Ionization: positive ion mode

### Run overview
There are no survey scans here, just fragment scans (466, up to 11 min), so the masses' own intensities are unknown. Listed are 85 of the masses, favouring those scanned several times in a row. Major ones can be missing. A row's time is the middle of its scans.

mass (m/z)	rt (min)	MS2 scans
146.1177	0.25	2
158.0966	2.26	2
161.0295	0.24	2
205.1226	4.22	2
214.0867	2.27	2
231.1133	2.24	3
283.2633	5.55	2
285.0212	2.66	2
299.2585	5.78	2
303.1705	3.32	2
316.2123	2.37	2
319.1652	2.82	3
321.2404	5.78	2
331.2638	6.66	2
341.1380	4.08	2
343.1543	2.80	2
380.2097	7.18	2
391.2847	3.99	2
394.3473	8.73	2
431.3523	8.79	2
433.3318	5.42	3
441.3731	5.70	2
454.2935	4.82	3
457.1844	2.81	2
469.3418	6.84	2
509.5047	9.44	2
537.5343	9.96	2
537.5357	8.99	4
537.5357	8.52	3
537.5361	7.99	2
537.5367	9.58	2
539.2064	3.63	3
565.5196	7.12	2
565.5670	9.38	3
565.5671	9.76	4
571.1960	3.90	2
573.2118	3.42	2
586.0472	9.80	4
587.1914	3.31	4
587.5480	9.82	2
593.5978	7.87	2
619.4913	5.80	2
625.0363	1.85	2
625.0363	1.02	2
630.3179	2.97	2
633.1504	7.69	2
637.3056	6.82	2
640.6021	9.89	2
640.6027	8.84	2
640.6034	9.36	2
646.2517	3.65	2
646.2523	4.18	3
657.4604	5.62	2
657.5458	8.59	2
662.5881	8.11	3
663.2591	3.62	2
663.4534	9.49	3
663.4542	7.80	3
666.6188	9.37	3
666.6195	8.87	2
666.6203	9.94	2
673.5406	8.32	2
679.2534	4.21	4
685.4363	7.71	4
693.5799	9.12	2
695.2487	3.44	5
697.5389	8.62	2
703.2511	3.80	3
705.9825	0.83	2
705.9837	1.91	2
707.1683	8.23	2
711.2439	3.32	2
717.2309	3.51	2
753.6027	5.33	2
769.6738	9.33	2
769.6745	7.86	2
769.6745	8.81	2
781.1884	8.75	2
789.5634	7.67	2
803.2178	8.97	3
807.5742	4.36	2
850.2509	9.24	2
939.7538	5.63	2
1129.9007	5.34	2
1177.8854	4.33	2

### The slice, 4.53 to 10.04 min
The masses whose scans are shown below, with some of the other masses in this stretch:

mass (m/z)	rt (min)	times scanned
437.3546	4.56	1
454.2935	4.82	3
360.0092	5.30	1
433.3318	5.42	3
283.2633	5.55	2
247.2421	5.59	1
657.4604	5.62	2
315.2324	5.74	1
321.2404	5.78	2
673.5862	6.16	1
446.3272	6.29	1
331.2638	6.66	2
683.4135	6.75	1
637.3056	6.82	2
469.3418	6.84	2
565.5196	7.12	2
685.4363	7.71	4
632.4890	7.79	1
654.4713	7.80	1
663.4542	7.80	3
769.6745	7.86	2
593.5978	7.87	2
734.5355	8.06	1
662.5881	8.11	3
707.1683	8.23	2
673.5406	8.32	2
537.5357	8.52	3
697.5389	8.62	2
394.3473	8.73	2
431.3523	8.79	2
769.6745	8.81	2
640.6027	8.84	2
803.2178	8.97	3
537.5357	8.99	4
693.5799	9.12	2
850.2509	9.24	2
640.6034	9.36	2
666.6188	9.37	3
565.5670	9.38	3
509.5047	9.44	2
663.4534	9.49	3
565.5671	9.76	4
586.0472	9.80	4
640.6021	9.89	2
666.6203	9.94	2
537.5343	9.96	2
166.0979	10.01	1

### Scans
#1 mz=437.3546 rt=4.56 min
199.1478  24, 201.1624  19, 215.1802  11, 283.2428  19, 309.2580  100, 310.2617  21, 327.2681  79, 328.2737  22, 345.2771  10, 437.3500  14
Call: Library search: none. No confident formula.

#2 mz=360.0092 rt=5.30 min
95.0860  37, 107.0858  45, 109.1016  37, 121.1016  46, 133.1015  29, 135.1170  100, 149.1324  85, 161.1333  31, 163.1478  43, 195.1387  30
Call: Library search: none. No confident formula. Small ions: 149.1324 C11H17+, 135.1170 C10H15+, 133.1015 C10H13+, 121.1016 C9H13+, 109.1016 C8H13+, 107.0858 C8H11+, 95.0860 C7H11+.

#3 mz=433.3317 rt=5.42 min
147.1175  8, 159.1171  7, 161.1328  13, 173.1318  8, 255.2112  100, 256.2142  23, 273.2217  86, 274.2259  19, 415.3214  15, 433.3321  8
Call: The ion is C27H45O4+. Confidence 1.00.
Annotated peaks:
m/z 433.3321 precursor
m/z 415.3214 C27H43O3+ (H2O lost)
m/z 273.2217 C19H29O+
m/z 255.2112 C19H27+
m/z 173.1318 C13H17+
m/z 161.1328 C12H17+
m/z 159.1171 C12H15+
m/z 147.1175 C11H15+

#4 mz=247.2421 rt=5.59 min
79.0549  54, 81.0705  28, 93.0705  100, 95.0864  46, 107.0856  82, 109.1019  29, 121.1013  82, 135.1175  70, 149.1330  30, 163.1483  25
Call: The ion is C18H31+. Confidence 1.00.
Annotated peaks:
m/z 163.1483 C12H19+ (C6H12 lost)
m/z 149.1330 C11H17+ (C7H14 lost)
m/z 135.1175 C10H15+
m/z 121.1013 C9H13+
m/z 109.1019 C8H13+
m/z 107.0856 C8H11+
m/z 95.0864 C7H11+
m/z 93.0705 C7H9+
m/z 81.0705 C6H9+
m/z 79.0549 C6H7+

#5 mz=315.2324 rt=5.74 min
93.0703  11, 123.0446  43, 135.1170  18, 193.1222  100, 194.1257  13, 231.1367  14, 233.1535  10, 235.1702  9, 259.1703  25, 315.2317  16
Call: Ion C21H31O2+, likely [M+H]+ of C21H30O2; structure open. Confidence 0.99.
Annotated peaks:
m/z 315.2317 precursor
m/z 259.1703 C17H23O2+ (C4H8 lost)
m/z 235.1702 C15H23O2+ (C6H8 lost)
m/z 233.1535 C15H21O2+ (C6H10 lost)
m/z 193.1222 C12H17O2+
m/z 135.1170 C10H15+
m/z 123.0446 C7H7O2+
m/z 93.0703 C7H9+
Candidates for C21H30O2 [M+H]+, with the chance of each:
Cannabidiol, C=C(C)C1CCC(C)=CC1c1c(O)cc(CCCCC)cc1O 0.17
delta9-Tetrahydrocannabinol, CCCCCc1cc(O)c2c(c1)OC(C)(C)C1CCC(C)=CC21 0.15
Abnormal cannabidiol, C=C(C)C1CCC(C)=CC1c1c(O)cc(O)cc1CCCCC 0.08
Isotetrahydrocannabinol, C=C(C)C1CCC2(C)CC1c1c(O)cc(CCCCC)cc1O2 0.06
CC=CC1CCC(C)=CC1c1c(O)cc(CCCCC)cc1O 0.04
none of these 0.50

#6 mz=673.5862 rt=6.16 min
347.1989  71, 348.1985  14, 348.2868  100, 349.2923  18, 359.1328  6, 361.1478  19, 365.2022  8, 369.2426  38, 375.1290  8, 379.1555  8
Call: The ion is C40H78N2NaO4+.

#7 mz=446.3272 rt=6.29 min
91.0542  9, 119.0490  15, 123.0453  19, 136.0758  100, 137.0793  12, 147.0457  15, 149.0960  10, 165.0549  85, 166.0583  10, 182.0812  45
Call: The ion is C27H44NO4+. Confidence 1.00. Class: Carboxylic acids and derivatives.
Annotated peaks:
m/z 182.0812 C9H12NO3+
m/z 165.0549 C9H9O3+
m/z 149.0960 C10H13O+
m/z 136.0758 C8H10NO+
m/z 123.0453 C7H7O2+
m/z 119.0490 C8H7O+
m/z 91.0542 C7H7+

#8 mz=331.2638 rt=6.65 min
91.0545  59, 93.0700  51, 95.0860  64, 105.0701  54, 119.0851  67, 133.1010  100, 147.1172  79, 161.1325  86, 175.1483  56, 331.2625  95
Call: Ion C22H35O2+, likely [M+H]+ of C22H34O2; structure open. Confidence 0.71.
Annotated peaks:
m/z 331.2625 precursor
m/z 175.1483 C13H19+
m/z 161.1325 C12H17+
m/z 147.1172 C11H15+
m/z 133.1010 C10H13+
m/z 119.0851 C9H11+
m/z 105.0701 C8H9+
m/z 95.0860 C7H11+
m/z 93.0700 C7H9+
m/z 91.0545 C7H7+

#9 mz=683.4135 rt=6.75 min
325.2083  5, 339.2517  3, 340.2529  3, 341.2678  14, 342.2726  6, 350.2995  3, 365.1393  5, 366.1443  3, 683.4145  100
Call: Tentative composition C38H60NaO9+. Confidence 0.61.
Annotated peaks:
m/z 683.4145 precursor
m/z 365.1393 C22H21O5+
m/z 341.2678 C18H38NaO4+
m/z 339.2517 C18H36NaO4+

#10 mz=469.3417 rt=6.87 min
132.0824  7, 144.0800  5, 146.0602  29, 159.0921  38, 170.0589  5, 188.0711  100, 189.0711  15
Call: The ion is C29H45N2O3+. Confidence 1.00. Class: Carboxylic acids and derivatives.
Annotated peaks:
m/z 189.0711 C15H9+
m/z 188.0711 C11H10NO2+
m/z 159.0921 C10H11N2+
m/z 146.0602 C9H8NO+

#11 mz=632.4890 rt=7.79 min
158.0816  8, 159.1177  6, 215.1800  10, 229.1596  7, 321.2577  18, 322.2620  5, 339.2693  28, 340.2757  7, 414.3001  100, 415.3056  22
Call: [M+H]+ of C38H65NO6; a weak lead is CCCCCCCCCCCC(=O)OC1CCC2(C)C(CCC3C2CC(O)C2(C)C(C(C)CCC(=O)NCC(=O)O)CCC32)C1 or something close to it. Confidence 0.51. Class: Steroids and steroid derivatives.
Annotated peaks:
m/z 414.3001 C26H40NO3+
m/z 339.2693 C24H35O+
m/z 321.2577 C24H33+
m/z 229.1596 C16H21O+
m/z 215.1800 C16H23+
m/z 159.1177 C12H15+
m/z 158.0816 C7H12NO3+
Candidates for C38H65NO6 [M+H]+, with the chance of each:
CCCCCCCCCCCC(=O)OC1CCC2(C)C(CCC3C2CC(O)C2(C)C(C(C)CCC(=O)NCC(=O)O)CCC32)C1 0.36
CCCCCCCCCCCC(=O)OC1CCC2(C)C(C1)CC(O)C1C2CCC2(C)C(C(C)CCC(=O)NCC(=O)O)CCC12 (in silico) 0.06
none of these 0.58

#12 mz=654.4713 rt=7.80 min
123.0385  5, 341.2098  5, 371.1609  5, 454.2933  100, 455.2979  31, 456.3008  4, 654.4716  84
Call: Elutes with scan 11, and together they fit one molecule, C38H65NO6, as [M+H]+ there and [M+Na]+ here. The ion is then C38H65NNaO6+.
Annotated peaks:
m/z 654.4716 precursor
m/z 454.2933 C26H41NNaO4+
m/z 341.2098 C20H30NaO3+
Candidates for C38H65NO6 [M+Na]+, with the chance of each:
CCCCCCCCCCCC(=O)OC1CCC2(C)C(CCC3C2CC(O)C2(C)C(C(C)CCC(=O)NCC(=O)O)CCC32)C1 0.17
none of these 0.83

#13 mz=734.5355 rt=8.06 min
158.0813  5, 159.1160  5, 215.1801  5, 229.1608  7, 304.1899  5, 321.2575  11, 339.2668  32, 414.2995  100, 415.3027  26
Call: Tentative composition C44H73NNaO6+. This ion alone may not settle the call. Confidence 0.67.
Annotated peaks:
m/z 414.2995 C24H41NNaO3+
m/z 339.2668 C22H36NaO+
m/z 321.2575 C24H33+
m/z 304.1899 C16H27NNaO3+
m/z 215.1801 C16H23+
m/z 158.0813 C7H12NO3+

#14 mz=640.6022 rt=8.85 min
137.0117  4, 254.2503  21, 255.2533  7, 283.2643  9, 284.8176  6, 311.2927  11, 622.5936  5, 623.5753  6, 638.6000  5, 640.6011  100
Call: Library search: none. No confident formula. Mass differences fit NH3 to 623.5753, H2O to 622.5936.

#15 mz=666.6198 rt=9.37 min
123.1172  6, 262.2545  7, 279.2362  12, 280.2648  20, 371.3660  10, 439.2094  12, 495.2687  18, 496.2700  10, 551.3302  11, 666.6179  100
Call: Tentative composition C45H80NO2+. This scan alone may not settle the call.

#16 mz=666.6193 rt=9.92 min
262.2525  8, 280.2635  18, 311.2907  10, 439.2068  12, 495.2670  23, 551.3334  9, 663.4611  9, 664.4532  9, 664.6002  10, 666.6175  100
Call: Tentative composition C45H80NO2+.

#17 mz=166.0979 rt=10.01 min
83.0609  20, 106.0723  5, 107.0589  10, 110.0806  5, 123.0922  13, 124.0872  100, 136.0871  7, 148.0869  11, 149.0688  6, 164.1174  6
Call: Ion C8H12N3O+, likely [M+H]+ of C8H11N3O; structure open. Confidence 0.87.
Annotated peaks:
m/z 148.0869 C8H10N3+ (H2O lost)
m/z 136.0871 C7H10N3+ (CH2O lost)
m/z 124.0872 C6H10N3+ (C2H2O lost)
m/z 123.0922 C7H11N2+ (HNCO lost)
m/z 83.0609 C4H7N2+ (C4H5NO lost)

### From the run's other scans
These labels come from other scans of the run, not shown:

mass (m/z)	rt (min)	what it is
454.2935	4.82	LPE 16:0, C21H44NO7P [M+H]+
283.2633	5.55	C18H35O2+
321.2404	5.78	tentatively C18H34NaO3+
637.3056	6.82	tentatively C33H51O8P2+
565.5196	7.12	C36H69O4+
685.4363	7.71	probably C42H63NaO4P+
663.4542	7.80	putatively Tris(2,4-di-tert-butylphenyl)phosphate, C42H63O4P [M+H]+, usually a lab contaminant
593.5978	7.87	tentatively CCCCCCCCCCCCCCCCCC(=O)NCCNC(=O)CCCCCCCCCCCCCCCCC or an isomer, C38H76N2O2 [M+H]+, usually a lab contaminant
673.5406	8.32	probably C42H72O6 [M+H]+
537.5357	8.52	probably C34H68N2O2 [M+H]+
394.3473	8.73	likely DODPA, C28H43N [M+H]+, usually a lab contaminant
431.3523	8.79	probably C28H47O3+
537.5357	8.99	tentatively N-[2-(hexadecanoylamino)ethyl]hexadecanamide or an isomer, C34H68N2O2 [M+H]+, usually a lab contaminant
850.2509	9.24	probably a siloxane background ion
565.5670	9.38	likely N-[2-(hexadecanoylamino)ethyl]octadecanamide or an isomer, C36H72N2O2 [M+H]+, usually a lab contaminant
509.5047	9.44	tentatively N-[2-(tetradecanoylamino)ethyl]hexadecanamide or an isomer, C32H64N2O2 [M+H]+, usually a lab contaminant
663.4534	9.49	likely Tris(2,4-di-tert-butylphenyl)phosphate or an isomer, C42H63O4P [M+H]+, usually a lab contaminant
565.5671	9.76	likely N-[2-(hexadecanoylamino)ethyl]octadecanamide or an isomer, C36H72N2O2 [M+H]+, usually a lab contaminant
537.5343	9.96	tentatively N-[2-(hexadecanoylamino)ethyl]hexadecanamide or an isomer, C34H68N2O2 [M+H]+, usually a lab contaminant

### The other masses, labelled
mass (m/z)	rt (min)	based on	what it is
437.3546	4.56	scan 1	unlabelled
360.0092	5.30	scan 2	unlabelled
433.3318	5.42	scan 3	C27H45O4+
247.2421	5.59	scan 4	C18H31+
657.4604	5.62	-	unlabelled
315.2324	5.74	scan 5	probably C21H30O2 [M+H]+
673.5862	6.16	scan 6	probably C40H78N2NaO4+
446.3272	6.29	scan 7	C27H44NO4+
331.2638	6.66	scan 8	probably C22H34O2 [M+H]+
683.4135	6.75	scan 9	tentatively C38H60NaO9+
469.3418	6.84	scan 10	C29H45N2O3+
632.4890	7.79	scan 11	tentatively CCCCCCCCCCCC(=O)OC1CCC2(C)C(CCC3C2CC(O)C2(C)C(C(C)CCC(=O)NCC(=O)O)CCC32)C1 or an isomer, C38H65NO6 [M+H]+
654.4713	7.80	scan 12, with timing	probably [M+Na]+ of the molecule that gives 632.4890 (C38H65NO6)
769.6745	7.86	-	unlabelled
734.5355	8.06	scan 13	tentatively C44H73NNaO6+
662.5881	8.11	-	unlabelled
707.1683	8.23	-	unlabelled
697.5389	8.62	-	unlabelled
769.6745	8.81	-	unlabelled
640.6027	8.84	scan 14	unlabelled
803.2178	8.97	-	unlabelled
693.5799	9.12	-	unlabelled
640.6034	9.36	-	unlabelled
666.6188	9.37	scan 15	tentatively C45H80NO2+
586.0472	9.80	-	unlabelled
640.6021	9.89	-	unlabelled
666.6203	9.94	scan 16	tentatively C45H80NO2+
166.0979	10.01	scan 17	probably C8H11N3O [M+H]+

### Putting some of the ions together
- At 7.79 min, 2 masses probably come from one molecule, tentatively CCCCCCCCCCCC(=O)OC1CCC2(C)C(CCC3C2CC(O)C2(C)C(C(C)CCC(=O)NCC(=O)O)CCC32)C1 or an isomer (C38H65NO6): 632.4890 [M+H]+ and 654.4713 [M+Na]+.